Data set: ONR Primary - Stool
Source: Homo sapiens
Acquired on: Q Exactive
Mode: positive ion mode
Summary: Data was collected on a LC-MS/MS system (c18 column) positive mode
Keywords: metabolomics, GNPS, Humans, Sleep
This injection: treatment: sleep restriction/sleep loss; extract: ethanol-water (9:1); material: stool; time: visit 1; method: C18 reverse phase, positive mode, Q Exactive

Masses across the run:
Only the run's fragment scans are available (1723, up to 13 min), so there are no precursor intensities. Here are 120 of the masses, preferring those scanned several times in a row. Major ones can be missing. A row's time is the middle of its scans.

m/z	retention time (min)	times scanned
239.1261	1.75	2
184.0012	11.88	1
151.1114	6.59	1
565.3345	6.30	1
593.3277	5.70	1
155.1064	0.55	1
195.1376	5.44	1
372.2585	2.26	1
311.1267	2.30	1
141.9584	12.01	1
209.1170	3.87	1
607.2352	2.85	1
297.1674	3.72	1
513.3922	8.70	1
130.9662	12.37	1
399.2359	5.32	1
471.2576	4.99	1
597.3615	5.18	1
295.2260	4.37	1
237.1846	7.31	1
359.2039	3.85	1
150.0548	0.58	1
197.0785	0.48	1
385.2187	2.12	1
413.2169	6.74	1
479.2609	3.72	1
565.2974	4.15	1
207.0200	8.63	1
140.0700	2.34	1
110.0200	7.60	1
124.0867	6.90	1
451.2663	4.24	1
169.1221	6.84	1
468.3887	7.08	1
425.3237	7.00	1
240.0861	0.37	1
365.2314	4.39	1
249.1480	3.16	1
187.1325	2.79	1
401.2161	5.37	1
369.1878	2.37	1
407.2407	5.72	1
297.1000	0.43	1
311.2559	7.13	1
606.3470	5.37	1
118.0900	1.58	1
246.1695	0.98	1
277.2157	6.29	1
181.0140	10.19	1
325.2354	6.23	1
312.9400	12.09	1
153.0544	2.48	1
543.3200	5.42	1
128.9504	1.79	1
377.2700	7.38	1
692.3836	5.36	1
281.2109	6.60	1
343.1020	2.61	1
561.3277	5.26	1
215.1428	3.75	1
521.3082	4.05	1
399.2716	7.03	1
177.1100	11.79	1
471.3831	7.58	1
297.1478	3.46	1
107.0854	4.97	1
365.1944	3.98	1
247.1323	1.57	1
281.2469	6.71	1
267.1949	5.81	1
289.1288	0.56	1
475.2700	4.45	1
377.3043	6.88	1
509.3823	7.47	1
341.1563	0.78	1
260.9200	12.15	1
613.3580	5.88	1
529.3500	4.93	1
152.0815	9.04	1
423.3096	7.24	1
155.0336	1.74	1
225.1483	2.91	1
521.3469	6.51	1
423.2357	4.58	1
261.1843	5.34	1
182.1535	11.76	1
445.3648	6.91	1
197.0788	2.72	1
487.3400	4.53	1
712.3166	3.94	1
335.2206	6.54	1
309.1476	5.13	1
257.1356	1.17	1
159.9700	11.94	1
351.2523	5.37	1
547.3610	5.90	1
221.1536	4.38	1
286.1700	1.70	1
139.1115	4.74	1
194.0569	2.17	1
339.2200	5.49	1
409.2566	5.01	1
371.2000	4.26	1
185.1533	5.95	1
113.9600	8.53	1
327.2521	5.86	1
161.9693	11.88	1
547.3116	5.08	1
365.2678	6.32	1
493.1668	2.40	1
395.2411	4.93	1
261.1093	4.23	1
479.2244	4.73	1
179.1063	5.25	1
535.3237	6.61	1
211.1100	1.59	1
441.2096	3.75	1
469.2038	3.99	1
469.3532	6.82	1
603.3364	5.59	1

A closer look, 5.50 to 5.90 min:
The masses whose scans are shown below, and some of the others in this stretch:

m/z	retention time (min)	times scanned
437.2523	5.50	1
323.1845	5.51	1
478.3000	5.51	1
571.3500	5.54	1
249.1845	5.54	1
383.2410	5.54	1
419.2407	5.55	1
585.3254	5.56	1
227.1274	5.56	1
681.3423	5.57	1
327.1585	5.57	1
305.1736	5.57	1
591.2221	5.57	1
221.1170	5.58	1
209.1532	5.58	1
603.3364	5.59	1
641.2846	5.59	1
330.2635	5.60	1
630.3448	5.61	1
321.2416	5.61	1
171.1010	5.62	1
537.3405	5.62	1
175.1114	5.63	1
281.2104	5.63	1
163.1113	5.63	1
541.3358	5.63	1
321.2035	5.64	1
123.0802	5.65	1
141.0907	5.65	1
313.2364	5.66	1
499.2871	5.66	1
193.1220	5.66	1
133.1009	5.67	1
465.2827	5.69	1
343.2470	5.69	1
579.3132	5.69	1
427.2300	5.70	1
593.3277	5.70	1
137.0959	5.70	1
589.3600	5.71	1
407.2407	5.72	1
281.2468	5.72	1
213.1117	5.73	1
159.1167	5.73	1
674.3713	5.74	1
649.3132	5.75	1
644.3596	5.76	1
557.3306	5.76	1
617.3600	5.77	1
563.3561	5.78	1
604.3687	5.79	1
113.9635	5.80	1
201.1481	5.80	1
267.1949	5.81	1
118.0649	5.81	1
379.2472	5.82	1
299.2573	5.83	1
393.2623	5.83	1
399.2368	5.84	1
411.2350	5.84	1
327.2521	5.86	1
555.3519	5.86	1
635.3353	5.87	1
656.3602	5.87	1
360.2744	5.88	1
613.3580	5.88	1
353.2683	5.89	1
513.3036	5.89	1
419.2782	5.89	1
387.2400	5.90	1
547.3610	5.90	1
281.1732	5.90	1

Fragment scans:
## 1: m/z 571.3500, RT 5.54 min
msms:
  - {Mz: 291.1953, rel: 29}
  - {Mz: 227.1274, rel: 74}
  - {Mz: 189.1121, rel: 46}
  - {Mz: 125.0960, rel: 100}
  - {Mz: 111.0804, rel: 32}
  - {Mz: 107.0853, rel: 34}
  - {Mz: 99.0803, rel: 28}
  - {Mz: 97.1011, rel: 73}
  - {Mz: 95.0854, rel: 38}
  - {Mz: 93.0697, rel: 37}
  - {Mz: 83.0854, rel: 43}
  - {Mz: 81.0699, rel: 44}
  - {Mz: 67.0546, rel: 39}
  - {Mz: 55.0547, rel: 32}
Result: Fragments with one fitting formula: 111.0804 C7H11O+, 107.0853 C8H11+, 99.0803 C6H11O+, 97.1011 C7H13+, 95.0854 C7H11+, 93.0697 C7H9+, 83.0854 C6H11+, 81.0699 C6H9+, 67.0546 C5H7+, 55.0547 C4H7+. Tentative formulas, best first: C29H52N2O7P+ 0.25. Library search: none.

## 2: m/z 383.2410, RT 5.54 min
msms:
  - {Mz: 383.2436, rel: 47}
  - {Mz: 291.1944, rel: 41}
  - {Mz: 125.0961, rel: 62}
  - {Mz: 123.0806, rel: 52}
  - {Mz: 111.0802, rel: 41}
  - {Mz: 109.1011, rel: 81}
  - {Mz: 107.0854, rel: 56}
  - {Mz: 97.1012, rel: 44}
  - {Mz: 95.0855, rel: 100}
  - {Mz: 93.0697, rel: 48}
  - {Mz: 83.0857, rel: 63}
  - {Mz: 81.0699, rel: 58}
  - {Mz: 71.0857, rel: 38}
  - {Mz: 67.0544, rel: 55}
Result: Ion formula probably C21H35O6+. (p = 0.63).
Annotated peaks:
  383.2436 = C21H35O6+ precursor
  291.1944 = C18H27O3+ (C3H8O3 lost)
  111.0802 = C7H11O+
  109.1011 = C8H13+
  107.0854 = C8H11+
  97.1012 = C7H13+
  95.0855 = C7H11+
  93.0697 = C7H9+
  83.0857 = C6H11+
  81.0699 = C6H9+
  71.0857 = C5H11+
  67.0544 = C5H7+

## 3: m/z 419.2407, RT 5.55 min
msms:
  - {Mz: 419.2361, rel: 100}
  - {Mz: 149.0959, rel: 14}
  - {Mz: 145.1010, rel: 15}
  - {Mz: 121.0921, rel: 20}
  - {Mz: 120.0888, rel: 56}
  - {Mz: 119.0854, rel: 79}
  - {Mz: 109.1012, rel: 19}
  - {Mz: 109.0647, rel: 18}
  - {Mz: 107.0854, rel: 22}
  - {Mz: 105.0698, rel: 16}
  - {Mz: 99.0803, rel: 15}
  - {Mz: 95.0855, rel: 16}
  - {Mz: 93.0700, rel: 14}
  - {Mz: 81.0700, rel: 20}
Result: Fragments with one fitting formula: 149.0959 C10H13O+, 145.1010 C11H13+, 119.0854 C9H11+, 109.1012 C8H13+, 109.0647 C7H9O+, 107.0854 C8H11+, 105.0698 C8H9+, 99.0803 C6H11O+, 95.0855 C7H11+, 93.0700 C7H9+, 81.0700 C6H9+. No confident formula. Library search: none.

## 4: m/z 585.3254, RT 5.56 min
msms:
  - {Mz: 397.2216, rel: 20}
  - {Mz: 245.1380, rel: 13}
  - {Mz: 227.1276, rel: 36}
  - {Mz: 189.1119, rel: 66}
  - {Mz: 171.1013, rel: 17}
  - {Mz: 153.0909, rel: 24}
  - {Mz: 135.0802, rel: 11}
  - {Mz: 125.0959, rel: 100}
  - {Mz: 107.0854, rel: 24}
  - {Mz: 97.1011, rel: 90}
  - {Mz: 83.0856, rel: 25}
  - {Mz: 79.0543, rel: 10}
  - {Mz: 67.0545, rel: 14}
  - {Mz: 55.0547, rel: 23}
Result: Ion formula probably C30H49O11+.
Annotated peaks:
  397.2216 = C21H33O7+ (C9H16O4 lost)
  245.1380 = C12H21O5+
  227.1276 = C12H19O4+
  189.1119 = C9H17O4+
  171.1013 = C9H15O3+
  153.0909 = C9H13O2+
  107.0854 = C8H11+
  97.1011 = C7H13+
  83.0856 = C6H11+
  79.0543 = C6H7+
  67.0545 = C5H7+
  55.0547 = C4H7+

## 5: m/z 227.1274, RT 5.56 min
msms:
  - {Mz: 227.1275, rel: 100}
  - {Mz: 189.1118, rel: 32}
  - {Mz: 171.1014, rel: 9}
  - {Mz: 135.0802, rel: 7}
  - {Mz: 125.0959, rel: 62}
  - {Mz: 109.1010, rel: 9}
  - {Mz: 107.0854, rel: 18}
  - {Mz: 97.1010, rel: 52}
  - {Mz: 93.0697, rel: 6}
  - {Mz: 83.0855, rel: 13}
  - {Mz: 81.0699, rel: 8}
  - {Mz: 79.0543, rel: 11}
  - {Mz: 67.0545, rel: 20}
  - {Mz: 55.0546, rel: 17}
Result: The ion is C12H19O4+. (p = 1.00).
Annotated peaks:
  227.1275 = C12H19O4+ precursor
  189.1118 = C9H17O4+ (C3H2 lost)
  171.1014 = C9H15O3+ (C3H4O lost)
  109.1010 = C8H13+ (C4H6O4 lost)
  107.0854 = C8H11+ (C4H8O4 lost)
  97.1010 = C7H13+ (C5H6O4 lost)
  93.0697 = C7H9+ (C5H10O4 lost)
  83.0855 = C6H11+ (C6H8O4 lost)
  81.0699 = C6H9+ (C6H10O4 lost)
  79.0543 = C6H7+ (C6H12O4 lost)
  67.0545 = C5H7+ (C7H12O4 lost)
  55.0546 = C4H7+ (C8H12O4 lost)

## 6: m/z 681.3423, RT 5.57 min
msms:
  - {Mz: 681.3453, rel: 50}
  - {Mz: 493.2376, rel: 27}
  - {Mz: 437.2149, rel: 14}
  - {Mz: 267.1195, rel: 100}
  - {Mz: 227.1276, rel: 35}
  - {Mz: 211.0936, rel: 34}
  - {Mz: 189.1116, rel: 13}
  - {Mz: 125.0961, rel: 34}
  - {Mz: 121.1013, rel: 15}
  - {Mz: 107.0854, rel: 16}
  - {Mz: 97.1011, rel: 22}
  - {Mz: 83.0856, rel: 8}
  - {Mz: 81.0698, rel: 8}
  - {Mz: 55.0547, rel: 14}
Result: Ion formula probably C33H54NaO13+. This ion alone may not settle the call. (p = 0.59).
Annotated peaks:
  681.3453 = C33H54NaO13+ precursor
  437.2149 = C21H34NaO8+
  267.1195 = C12H20NaO5+
  227.1276 = C12H19O4+
  211.0936 = C9H16NaO4+
  189.1116 = C9H17O4+
  107.0854 = C8H11+
  97.1011 = C7H13+
  83.0856 = C6H11+
  81.0698 = C6H9+
  55.0547 = C4H7+

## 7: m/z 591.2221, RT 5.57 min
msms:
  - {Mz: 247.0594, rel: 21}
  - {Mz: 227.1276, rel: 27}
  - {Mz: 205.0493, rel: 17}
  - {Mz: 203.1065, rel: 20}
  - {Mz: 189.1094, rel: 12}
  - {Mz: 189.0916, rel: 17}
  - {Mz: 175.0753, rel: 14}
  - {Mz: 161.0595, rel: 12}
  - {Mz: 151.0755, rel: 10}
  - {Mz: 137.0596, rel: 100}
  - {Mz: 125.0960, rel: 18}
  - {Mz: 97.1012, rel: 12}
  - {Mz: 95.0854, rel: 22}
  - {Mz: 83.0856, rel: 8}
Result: Fragments with one fitting formula: 151.0755 C9H11O2+, 97.1012 C7H13+, 95.0854 C7H11+, 83.0856 C6H11+. No confident formula. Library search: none.

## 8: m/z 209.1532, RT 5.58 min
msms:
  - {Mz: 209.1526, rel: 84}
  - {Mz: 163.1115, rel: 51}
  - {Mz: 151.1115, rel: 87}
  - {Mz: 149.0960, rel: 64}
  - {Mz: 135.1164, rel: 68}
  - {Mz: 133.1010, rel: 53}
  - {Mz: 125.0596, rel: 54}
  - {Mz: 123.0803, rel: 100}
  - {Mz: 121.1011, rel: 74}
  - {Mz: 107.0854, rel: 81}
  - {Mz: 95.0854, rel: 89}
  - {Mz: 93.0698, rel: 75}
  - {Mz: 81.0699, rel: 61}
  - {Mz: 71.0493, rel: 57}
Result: The ion is C13H21O2+. (p = 1.00).
Annotated peaks:
  209.1526 = C13H21O2+ precursor
  163.1115 = C11H15O+ (C2H6O lost)
  151.1115 = C10H15O+ (C3H6O lost)
  149.0960 = C10H13O+ (C3H8O lost)
  135.1164 = C10H15+ (C3H6O2 lost)
  133.1010 = C10H13+ (C3H8O2 lost)
  125.0596 = C7H9O2+ (C6H12 lost)
  107.0854 = C8H11+ (C5H10O2 lost)
  95.0854 = C7H11+ (C6H10O2 lost)
  93.0698 = C7H9+ (C6H12O2 lost)
  81.0699 = C6H9+ (C7H12O2 lost)
  71.0493 = C4H7O+ (C9H14O lost)

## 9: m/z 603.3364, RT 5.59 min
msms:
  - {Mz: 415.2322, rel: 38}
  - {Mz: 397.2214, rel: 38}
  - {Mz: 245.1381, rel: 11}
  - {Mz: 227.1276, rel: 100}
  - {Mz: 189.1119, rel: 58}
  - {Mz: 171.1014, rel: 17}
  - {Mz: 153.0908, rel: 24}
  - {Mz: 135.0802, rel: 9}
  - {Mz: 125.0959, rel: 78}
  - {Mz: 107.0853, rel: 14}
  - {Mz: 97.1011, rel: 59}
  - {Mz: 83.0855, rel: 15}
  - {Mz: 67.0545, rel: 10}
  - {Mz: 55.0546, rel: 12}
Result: The ion is C30H51O12+. (p = 0.97).
Annotated peaks:
  415.2322 = C21H35O8+ (C9H16O4 lost)
  397.2214 = C21H33O7+
  245.1381 = C12H21O5+
  227.1276 = C12H19O4+
  189.1119 = C9H17O4+
  171.1014 = C9H15O3+
  153.0908 = C9H13O2+
  107.0853 = C8H11+
  97.1011 = C7H13+
  83.0855 = C6H11+
  67.0545 = C5H7+
  55.0546 = C4H7+

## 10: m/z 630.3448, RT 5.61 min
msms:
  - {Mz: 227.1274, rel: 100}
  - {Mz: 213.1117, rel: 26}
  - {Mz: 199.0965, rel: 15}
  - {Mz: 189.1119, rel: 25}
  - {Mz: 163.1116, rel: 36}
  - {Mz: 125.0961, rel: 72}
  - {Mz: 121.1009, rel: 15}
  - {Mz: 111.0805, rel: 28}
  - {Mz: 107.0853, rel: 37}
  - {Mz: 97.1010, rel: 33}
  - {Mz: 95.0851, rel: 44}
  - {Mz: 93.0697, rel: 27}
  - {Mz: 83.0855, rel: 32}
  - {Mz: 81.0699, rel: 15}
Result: Tentative formulas, best first: C35H52NO7S+ 0.72. If C35H52NO7S+: assigned product ions: 227.1274 C12H19O4+, 213.1117 C11H17O4+, 199.0965 C10H15O4+, 189.1119 C9H17O4+, 163.1116 C11H15O+, 111.0805 C7H11O+, 107.0853 C8H11+, 97.1010 C7H13+, 95.0851 C7H11+, 93.0697 C7H9+, 83.0855 C6H11+, 81.0699 C6H9+. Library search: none.

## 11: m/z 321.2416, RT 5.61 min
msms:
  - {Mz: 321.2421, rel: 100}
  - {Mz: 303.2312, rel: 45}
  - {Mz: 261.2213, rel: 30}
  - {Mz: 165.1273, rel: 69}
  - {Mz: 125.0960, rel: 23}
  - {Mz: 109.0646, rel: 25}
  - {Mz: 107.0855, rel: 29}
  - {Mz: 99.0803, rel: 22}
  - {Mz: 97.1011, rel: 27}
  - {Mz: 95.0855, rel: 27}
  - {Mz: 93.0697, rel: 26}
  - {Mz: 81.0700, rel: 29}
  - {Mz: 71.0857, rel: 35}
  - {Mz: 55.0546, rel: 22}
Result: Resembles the [M+H]+ spectrum of FA 18:3;O (m/z 295.2268); the precursor differs by +C2H2. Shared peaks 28, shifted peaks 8. Formula C20H32O3, [M+H]+. Reads as C2H2 more (two carbons and a double bond). The scaffold is a hypothesis.
Annotated peaks:
  321.2421 = C20H33O3+ precursor
  303.2312 = C20H31O2+ (H2O lost)
  165.1273 = C11H17O+ (C9H16O2 lost)
  109.0646 = C7H9O+
  107.0855 = C8H11+
  99.0803 = C6H11O+
  97.1011 = C7H13+
  95.0855 = C7H11+
  93.0697 = C7H9+
  81.0700 = C6H9+
  71.0857 = C5H11+
  55.0546 = C4H7+

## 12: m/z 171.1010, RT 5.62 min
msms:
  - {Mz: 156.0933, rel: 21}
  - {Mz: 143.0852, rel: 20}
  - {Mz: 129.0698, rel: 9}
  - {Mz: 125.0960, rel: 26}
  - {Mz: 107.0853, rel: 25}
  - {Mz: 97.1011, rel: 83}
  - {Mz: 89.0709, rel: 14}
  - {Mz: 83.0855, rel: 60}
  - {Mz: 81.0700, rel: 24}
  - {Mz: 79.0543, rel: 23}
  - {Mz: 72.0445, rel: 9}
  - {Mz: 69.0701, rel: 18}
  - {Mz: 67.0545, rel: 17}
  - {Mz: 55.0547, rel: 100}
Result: The ion is C9H15O3+. (p = 1.00). Class: Lactones.
Annotated peaks:
  107.0853 = C8H11+ (CH2O2 + H2O lost)
  97.1011 = C7H13+ (C2H2O3 lost)
  83.0855 = C6H11+ (C3H4O3 lost)
  81.0700 = C6H9+ (C3H6O3 lost)
  79.0543 = C6H7+ (C3H8O3 lost)
  69.0701 = C5H9+ (C4H6O3 lost)
  67.0545 = C5H7+ (C4H8O3 lost)
  55.0547 = C4H7+ (C5H8O3 lost)

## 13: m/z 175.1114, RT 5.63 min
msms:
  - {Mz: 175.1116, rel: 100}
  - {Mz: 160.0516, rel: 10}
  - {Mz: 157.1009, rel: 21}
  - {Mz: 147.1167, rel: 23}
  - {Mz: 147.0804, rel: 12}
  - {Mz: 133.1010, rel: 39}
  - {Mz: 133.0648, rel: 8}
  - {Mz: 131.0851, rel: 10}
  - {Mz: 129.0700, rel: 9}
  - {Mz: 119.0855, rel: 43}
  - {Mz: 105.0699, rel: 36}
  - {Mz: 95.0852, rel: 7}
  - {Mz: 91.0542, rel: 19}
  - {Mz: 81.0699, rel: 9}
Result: The ion is C12H15O+. (p = 1.00).
Annotated peaks:
  175.1116 = C12H15O+ precursor
  157.1009 = C12H13+ (H2O lost)
  147.1167 = C11H15+ (CO lost)
  147.0804 = C10H11O+ (C2H4 lost)
  133.1010 = C10H13+ (C2H2O lost)
  133.0648 = C9H9O+ (C3H6 lost)
  131.0851 = C10H11+ (C2H4O lost)
  129.0700 = C10H9+ (C2H6O lost)
  119.0855 = C9H11+ (C3H4O lost)
  105.0699 = C8H9+ (C4H6O lost)
  95.0852 = C7H11+ (C5H4O lost)
  91.0542 = C7H7+ (C5H8O lost)
  81.0699 = C6H9+ (C6H6O lost)

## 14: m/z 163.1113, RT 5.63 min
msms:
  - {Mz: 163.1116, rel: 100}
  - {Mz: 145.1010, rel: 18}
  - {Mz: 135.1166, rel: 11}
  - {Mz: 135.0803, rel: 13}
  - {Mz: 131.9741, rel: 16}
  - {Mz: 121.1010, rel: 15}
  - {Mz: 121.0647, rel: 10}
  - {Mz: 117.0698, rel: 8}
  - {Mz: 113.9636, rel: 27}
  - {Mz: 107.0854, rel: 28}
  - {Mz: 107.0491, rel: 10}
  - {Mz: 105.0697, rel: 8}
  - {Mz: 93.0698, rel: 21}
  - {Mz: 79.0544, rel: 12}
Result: The ion is C11H15O+. (p = 1.00).
Annotated peaks:
  163.1116 = C11H15O+ precursor
  145.1010 = C11H13+ (H2O lost)
  135.1166 = C10H15+ (CO lost)
  121.0647 = C8H9O+ (C3H6 lost)
  117.0698 = C9H9+ (C2H6O lost)
  107.0854 = C8H11+ (C3H4O lost)
  107.0491 = C7H7O+ (C4H8 lost)
  105.0697 = C8H9+ (C3H6O lost)
  93.0698 = C7H9+ (C4H6O lost)
  79.0544 = C6H7+ (C5H8O lost)

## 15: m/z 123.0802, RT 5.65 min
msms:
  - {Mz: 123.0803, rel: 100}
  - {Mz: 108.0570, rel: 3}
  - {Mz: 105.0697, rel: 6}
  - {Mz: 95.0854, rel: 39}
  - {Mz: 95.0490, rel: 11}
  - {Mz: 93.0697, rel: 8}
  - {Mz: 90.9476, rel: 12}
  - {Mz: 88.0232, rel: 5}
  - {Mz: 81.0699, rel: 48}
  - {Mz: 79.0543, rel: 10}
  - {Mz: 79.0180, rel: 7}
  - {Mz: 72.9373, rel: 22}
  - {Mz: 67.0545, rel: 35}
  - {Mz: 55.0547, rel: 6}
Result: The ion is C8H11O+. (p = 1.00).
Annotated peaks:
  105.0697 = C8H9+ (H2O lost)
  95.0854 = C7H11+ (CO lost)
  95.0490 = C6H7O+ (C2H4 lost)
  93.0697 = C7H9+ (CH2O lost)
  81.0699 = C6H9+ (C2H2O lost)
  79.0543 = C6H7+ (C2H4O lost)
  79.0180 = C5H3O+ (C3H8 lost)
  67.0545 = C5H7+ (C3H4O lost)
  55.0547 = C4H7+ (C4H4O lost)

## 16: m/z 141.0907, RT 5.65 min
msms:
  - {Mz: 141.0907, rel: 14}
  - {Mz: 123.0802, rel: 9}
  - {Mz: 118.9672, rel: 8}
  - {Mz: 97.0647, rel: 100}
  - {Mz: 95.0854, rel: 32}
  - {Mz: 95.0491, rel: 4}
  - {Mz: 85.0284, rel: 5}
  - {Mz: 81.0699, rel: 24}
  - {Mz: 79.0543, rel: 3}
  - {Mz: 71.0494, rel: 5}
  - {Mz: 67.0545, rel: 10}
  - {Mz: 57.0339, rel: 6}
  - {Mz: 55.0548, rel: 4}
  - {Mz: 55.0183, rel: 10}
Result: The ion is C8H13O2+. (p = 0.99).
Annotated peaks:
  141.0907 = C8H13O2+ precursor
  97.0647 = C6H9O+ (C2H4O lost)
  95.0854 = C7H11+ (CH2O2 lost)
  95.0491 = C6H7O+ (C2H6O lost)
  85.0284 = C4H5O2+ (C4H8 lost)
  81.0699 = C6H9+ (C2H4O2 lost)
  71.0494 = C4H7O+ (C4H6O lost)
  67.0545 = C5H7+ (C3H6O2 lost)
  57.0339 = C3H5O+ (C5H8O lost)
  55.0548 = C4H7+ (C4H6O2 lost)
  55.0183 = C3H3O+ (C5H10O lost)

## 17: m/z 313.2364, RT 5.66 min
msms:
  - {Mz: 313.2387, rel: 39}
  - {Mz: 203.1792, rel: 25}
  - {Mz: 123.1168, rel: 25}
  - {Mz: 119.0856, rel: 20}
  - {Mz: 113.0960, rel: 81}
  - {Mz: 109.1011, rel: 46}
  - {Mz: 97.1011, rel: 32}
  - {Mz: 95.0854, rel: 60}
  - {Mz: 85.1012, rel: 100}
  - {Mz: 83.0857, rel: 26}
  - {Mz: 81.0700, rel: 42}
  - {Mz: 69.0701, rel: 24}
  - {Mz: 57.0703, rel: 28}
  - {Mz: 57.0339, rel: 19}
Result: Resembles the [M+H]+ spectrum of MG 16:1 (m/z 329.2686); the precursor differs by -CH4. (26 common, 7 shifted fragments) Ion C18H33O4+, neutral C18H32O4. The scaffold is a hypothesis.
Annotated peaks:
  313.2387 = C18H33O4+ precursor
  203.1792 = C15H23+
  123.1168 = C9H15+ (C9H18O4 lost)
  119.0856 = C9H11+
  109.1011 = C8H13+
  97.1011 = C7H13+
  95.0854 = C7H11+
  85.1012 = C6H13+
  83.0857 = C6H11+
  81.0700 = C6H9+
  69.0701 = C5H9+
  57.0703 = C4H9+
  57.0339 = C3H5O+

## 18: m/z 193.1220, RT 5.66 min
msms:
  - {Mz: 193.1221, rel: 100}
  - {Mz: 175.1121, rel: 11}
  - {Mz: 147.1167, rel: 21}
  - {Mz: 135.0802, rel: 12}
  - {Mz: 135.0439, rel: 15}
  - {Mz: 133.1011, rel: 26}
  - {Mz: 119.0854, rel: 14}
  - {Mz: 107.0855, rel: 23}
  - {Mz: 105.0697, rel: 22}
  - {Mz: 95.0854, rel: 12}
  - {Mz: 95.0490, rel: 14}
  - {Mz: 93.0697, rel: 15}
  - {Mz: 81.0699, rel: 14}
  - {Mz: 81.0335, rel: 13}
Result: The ion is C12H17O2+. (p = 1.00).
Annotated peaks:
  193.1221 = C12H17O2+ precursor
  175.1121 = C12H15O+ (H2O lost)
  147.1167 = C11H15+ (CH2O2 lost)
  135.0439 = C8H7O2+ (C4H10 lost)
  133.1011 = C10H13+ (C2H4O2 lost)
  119.0854 = C9H11+ (C3H6O2 lost)
  107.0855 = C8H11+ (C4H6O2 lost)
  105.0697 = C8H9+ (C4H8O2 lost)
  95.0854 = C7H11+ (C5H6O2 lost)
  95.0490 = C6H7O+ (C6H10O lost)
  93.0697 = C7H9+ (C5H8O2 lost)
  81.0699 = C6H9+ (C6H8O2 lost)
  81.0335 = C5H5O+ (C7H12O lost)

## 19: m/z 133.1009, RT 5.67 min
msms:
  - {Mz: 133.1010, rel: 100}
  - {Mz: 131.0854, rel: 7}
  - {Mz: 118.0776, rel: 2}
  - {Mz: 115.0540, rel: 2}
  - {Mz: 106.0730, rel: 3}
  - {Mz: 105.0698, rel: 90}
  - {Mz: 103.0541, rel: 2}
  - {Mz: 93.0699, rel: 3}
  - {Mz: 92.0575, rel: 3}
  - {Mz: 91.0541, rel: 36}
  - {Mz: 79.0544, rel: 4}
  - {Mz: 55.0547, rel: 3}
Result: The ion is C10H13+. (p = 1.00).
Annotated peaks:
  133.1010 = C10H13+ precursor
  105.0698 = C8H9+ (C2H4 lost)
  91.0541 = C7H7+ (C3H6 lost)
  79.0544 = C6H7+ (C4H6 lost)

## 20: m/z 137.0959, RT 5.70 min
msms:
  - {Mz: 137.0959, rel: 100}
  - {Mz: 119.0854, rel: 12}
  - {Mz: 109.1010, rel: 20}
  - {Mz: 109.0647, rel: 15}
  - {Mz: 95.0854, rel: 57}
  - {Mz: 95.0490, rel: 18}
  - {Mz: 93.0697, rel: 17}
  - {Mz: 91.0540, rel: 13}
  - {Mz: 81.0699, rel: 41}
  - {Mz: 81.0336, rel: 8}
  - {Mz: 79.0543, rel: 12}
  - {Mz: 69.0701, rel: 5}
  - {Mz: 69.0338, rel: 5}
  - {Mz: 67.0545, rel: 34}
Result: The ion is C9H13O+. (p = 1.00).
Annotated peaks:
  137.0959 = C9H13O+ precursor
  119.0854 = C9H11+ (H2O lost)
  109.1010 = C8H13+ (CO lost)
  109.0647 = C7H9O+ (C2H4 lost)
  95.0854 = C7H11+ (C2H2O lost)
  95.0490 = C6H7O+ (C3H6 lost)
  93.0697 = C7H9+ (C2H4O lost)
  91.0540 = C7H7+ (C2H6O lost)
  81.0699 = C6H9+ (C3H4O lost)
  81.0336 = C5H5O+ (C4H8 lost)
  79.0543 = C6H7+ (C3H6O lost)
  69.0701 = C5H9+ (C4H4O lost)
  69.0338 = C4H5O+ (C5H8 lost)
  67.0545 = C5H7+ (C4H6O lost)

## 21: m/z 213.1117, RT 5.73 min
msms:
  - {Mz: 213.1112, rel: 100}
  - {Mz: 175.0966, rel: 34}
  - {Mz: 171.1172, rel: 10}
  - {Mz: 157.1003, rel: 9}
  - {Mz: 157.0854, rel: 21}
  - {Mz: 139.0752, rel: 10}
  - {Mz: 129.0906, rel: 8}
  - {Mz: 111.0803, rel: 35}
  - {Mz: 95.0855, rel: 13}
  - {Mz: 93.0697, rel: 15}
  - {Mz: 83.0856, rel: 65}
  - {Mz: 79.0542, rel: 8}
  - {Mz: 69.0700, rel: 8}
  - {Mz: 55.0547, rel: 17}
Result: The ion is C11H17O4+. (p = 0.99).
Annotated peaks:
  213.1112 = C11H17O4+ precursor
  175.0966 = C8H15O4+ (C3H2 lost)
  157.0854 = C8H13O3+ (C3H4O lost)
  139.0752 = C8H11O2+ (C3H6O2 lost)
  129.0906 = C7H13O2+ (C4H4O2 lost)
  111.0803 = C7H11O+ (C4H6O3 lost)
  95.0855 = C7H11+ (C4H6O4 lost)
  93.0697 = C7H9+ (C4H8O4 lost)
  83.0856 = C6H11+ (C5H6O4 lost)
  79.0542 = C6H7+ (C5H10O4 lost)
  69.0700 = C5H9+ (C6H8O4 lost)
  55.0547 = C4H7+ (C7H10O4 lost)

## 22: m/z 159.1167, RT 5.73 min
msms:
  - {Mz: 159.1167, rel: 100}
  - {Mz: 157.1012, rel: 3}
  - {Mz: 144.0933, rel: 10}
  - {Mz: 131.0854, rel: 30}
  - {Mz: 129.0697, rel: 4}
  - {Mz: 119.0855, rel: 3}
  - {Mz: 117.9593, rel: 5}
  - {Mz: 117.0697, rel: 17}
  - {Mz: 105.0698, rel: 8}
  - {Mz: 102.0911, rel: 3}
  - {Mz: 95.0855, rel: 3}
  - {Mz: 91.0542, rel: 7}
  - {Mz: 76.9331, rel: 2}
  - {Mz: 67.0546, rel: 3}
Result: The ion is C12H15+. (p = 1.00).
Annotated peaks:
  159.1167 = C12H15+ precursor
  144.0933 = C11H12+•
  131.0854 = C10H11+ (C2H4 lost)
  129.0697 = C10H9+ (C2H6 lost)
  119.0855 = C9H11+ (C3H4 lost)
  117.0697 = C9H9+ (C3H6 lost)
  105.0698 = C8H9+ (C4H6 lost)
  95.0855 = C7H11+ (C5H4 lost)
  91.0542 = C7H7+ (C5H8 lost)
  67.0546 = C5H7+ (C7H8 lost)

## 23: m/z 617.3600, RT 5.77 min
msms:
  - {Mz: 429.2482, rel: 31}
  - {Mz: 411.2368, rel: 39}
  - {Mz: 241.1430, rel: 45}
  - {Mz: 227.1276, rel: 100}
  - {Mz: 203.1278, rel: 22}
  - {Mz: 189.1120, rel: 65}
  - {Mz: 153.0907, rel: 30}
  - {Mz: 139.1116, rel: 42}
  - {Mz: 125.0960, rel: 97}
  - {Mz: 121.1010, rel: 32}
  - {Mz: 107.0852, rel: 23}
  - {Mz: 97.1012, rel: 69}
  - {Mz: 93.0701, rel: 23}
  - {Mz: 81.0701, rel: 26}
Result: Fragments with one fitting formula: 139.1116 C9H15O+, 107.0852 C8H11+, 97.1012 C7H13+, 93.0701 C7H9+, 81.0701 C6H9+. No confident formula. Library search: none.

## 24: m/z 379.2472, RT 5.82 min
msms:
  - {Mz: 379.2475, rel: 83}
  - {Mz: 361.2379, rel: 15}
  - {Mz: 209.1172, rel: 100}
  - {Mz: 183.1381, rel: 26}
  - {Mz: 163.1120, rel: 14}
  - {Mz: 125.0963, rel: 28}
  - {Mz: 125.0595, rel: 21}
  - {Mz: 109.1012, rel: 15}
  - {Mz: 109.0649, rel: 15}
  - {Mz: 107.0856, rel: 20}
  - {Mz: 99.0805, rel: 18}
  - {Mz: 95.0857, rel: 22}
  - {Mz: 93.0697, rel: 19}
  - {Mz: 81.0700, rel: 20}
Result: The ion is C22H35O5+. (p = 1.00).
Annotated peaks:
  379.2475 = C22H35O5+ precursor
  361.2379 = C22H33O4+ (H2O lost)
  209.1172 = C12H17O3+ (C10H18O2 lost)
  183.1381 = C11H19O2+ (C11H16O3 lost)
  163.1120 = C11H15O+
  125.0595 = C7H9O2+
  109.1012 = C8H13+
  109.0649 = C7H9O+
  107.0856 = C8H11+
  99.0805 = C6H11O+
  95.0857 = C7H11+
  93.0697 = C7H9+
  81.0700 = C6H9+

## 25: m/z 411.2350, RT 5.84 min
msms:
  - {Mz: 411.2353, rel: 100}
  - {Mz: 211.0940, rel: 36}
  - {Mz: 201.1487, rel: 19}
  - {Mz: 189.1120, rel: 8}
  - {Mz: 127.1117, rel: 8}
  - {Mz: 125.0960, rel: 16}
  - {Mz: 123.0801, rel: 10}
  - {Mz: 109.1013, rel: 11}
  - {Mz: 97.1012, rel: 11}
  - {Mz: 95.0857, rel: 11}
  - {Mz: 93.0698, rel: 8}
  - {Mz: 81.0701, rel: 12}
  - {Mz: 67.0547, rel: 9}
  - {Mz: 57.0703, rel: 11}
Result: Ion formula probably C20H36NaO7+.
Annotated peaks:
  411.2353 = C20H36NaO7+ precursor
  211.0940 = C9H16NaO4+
  201.1487 = C11H21O3+
  189.1120 = C9H17O4+
  127.1117 = C8H15O+
  109.1013 = C8H13+
  97.1012 = C7H13+
  95.0857 = C7H11+
  93.0698 = C7H9+
  81.0701 = C6H9+
  67.0547 = C5H7+
  57.0703 = C4H9+

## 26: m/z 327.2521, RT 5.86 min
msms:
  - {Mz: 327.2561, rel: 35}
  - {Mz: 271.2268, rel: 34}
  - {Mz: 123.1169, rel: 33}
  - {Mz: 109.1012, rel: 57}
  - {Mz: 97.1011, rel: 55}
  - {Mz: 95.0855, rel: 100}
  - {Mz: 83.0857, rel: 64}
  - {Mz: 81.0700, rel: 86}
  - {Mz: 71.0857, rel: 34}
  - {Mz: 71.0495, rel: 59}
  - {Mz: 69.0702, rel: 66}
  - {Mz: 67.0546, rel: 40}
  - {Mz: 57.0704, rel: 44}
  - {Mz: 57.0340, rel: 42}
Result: The ion is C19H35O4+. (p = 1.00).
Annotated peaks:
  327.2561 = C19H35O4+ precursor
  271.2268 = C16H31O3+ (C3H4O lost)
  123.1169 = C9H15+
  109.1012 = C8H13+
  97.1011 = C7H13+
  95.0855 = C7H11+
  83.0857 = C6H11+
  81.0700 = C6H9+
  71.0857 = C5H11+
  71.0495 = C4H7O+
  69.0702 = C5H9+
  67.0546 = C5H7+
  57.0704 = C4H9+
  57.0340 = C3H5O+

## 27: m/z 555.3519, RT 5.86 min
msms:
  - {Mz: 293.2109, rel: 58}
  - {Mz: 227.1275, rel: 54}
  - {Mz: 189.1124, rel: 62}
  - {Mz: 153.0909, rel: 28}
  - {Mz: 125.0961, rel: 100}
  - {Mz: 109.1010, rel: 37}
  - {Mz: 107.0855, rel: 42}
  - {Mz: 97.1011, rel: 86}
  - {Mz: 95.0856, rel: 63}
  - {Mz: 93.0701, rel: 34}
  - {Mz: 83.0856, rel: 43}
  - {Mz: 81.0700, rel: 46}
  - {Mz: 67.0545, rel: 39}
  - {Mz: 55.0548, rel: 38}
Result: Ion formula probably C30H51O9+. (p = 0.56).
Annotated peaks:
  293.2109 = C18H29O3+
  227.1275 = C12H19O4+
  189.1124 = C9H17O4+
  153.0909 = C9H13O2+
  109.1010 = C8H13+
  107.0855 = C8H11+
  97.1011 = C7H13+
  95.0856 = C7H11+
  93.0701 = C7H9+
  83.0856 = C6H11+
  81.0700 = C6H9+
  67.0545 = C5H7+
  55.0548 = C4H7+

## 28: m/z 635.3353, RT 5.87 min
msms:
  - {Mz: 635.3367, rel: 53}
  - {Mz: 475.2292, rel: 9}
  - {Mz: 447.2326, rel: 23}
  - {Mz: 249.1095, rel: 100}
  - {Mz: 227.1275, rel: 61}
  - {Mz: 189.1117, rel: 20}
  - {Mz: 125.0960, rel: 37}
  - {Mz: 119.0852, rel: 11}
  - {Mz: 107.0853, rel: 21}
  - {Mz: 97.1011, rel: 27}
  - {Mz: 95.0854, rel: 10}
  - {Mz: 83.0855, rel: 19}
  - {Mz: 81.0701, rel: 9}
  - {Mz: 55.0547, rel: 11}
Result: Fragments with one fitting formula: 119.0852 C9H11+, 107.0853 C8H11+, 97.1011 C7H13+, 95.0854 C7H11+, 83.0855 C6H11+, 81.0701 C6H9+, 55.0547 C4H7+. No confident formula. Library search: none.

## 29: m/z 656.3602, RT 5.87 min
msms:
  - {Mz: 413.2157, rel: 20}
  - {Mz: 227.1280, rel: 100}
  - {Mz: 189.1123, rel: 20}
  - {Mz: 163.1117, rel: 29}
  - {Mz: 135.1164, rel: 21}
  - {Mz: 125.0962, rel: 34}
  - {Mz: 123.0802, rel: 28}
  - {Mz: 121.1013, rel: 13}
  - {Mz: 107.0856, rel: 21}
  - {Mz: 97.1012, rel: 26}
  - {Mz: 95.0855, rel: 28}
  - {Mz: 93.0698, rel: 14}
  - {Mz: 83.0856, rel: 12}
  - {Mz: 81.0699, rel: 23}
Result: Fragments with one fitting formula: 163.1117 C11H15O+, 135.1164 C10H15+, 107.0856 C8H11+, 97.1012 C7H13+, 95.0855 C7H11+, 93.0698 C7H9+, 83.0856 C6H11+, 81.0699 C6H9+. Tentative formulas, best first: C31H55NNaO12+ 0.10. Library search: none.

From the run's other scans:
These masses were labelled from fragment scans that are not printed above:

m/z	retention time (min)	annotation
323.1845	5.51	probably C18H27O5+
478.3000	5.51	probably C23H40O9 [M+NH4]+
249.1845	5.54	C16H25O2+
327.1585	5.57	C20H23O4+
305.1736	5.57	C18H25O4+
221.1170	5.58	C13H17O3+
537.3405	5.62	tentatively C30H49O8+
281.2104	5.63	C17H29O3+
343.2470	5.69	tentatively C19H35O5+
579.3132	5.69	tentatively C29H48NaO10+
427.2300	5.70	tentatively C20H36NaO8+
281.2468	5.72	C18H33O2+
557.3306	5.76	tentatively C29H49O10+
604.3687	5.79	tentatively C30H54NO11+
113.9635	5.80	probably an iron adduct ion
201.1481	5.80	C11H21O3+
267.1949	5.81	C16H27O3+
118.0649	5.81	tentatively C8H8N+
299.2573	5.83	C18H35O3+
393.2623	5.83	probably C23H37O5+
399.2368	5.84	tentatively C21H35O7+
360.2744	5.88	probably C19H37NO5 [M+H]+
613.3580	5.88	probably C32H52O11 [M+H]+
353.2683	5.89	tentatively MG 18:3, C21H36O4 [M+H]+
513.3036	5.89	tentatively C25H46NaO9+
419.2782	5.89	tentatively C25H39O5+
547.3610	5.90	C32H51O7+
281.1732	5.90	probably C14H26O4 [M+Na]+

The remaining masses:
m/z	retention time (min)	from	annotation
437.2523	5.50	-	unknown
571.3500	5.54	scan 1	unknown
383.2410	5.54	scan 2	tentatively C21H35O6+
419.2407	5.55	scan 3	unknown
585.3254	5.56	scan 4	tentatively C30H49O11+
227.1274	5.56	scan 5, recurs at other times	C12H19O4+ (perhaps background, or a peak's tail)
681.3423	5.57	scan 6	tentatively C33H54NaO13+
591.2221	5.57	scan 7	unknown
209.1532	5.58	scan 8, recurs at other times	C13H21O2+ (perhaps background, or a peak's tail)
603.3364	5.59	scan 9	C30H51O12+
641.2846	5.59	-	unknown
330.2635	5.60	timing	probably [M+NH4]+ of the molecule that gives 313.2364 (C18H32O4)
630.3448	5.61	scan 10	unknown
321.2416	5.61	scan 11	probably C20H32O3 [M+H]+
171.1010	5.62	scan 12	C9H15O3+
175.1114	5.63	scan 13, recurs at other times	C12H15O+ (perhaps background, or a peak's tail)
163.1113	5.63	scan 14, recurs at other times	C11H15O+ (perhaps background, or a peak's tail)
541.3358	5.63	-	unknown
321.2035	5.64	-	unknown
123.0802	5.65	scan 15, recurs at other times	C8H11O+ (perhaps background, or a peak's tail)
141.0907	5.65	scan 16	C8H13O2+
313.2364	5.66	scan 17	probably C18H32O4 [M+H]+
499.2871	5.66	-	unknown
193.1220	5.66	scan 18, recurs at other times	C12H17O2+ (perhaps background, or a peak's tail)
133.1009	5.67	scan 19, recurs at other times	C10H13+ (perhaps background, or a peak's tail)
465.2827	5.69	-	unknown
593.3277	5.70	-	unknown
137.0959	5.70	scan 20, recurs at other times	C9H13O+ (perhaps background, or a peak's tail)
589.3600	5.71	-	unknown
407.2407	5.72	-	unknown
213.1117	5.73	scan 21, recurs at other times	C11H17O4+ (perhaps background, or a peak's tail)
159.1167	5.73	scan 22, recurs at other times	C12H15+ (perhaps background, or a peak's tail)
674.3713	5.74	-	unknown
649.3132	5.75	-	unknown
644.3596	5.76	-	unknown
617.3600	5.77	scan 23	unknown
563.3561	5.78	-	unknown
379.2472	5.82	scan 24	C22H35O5+
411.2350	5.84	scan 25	tentatively C20H36NaO7+
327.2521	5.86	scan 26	C19H35O4+
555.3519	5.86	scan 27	tentatively C30H51O9+
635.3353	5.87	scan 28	unknown
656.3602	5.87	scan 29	unknown
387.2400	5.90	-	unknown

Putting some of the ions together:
- At 5.66 min, 2 masses probably come from one molecule, C18H32O4: 313.2364 [M+H]+ and 330.2635 [M+NH4]+.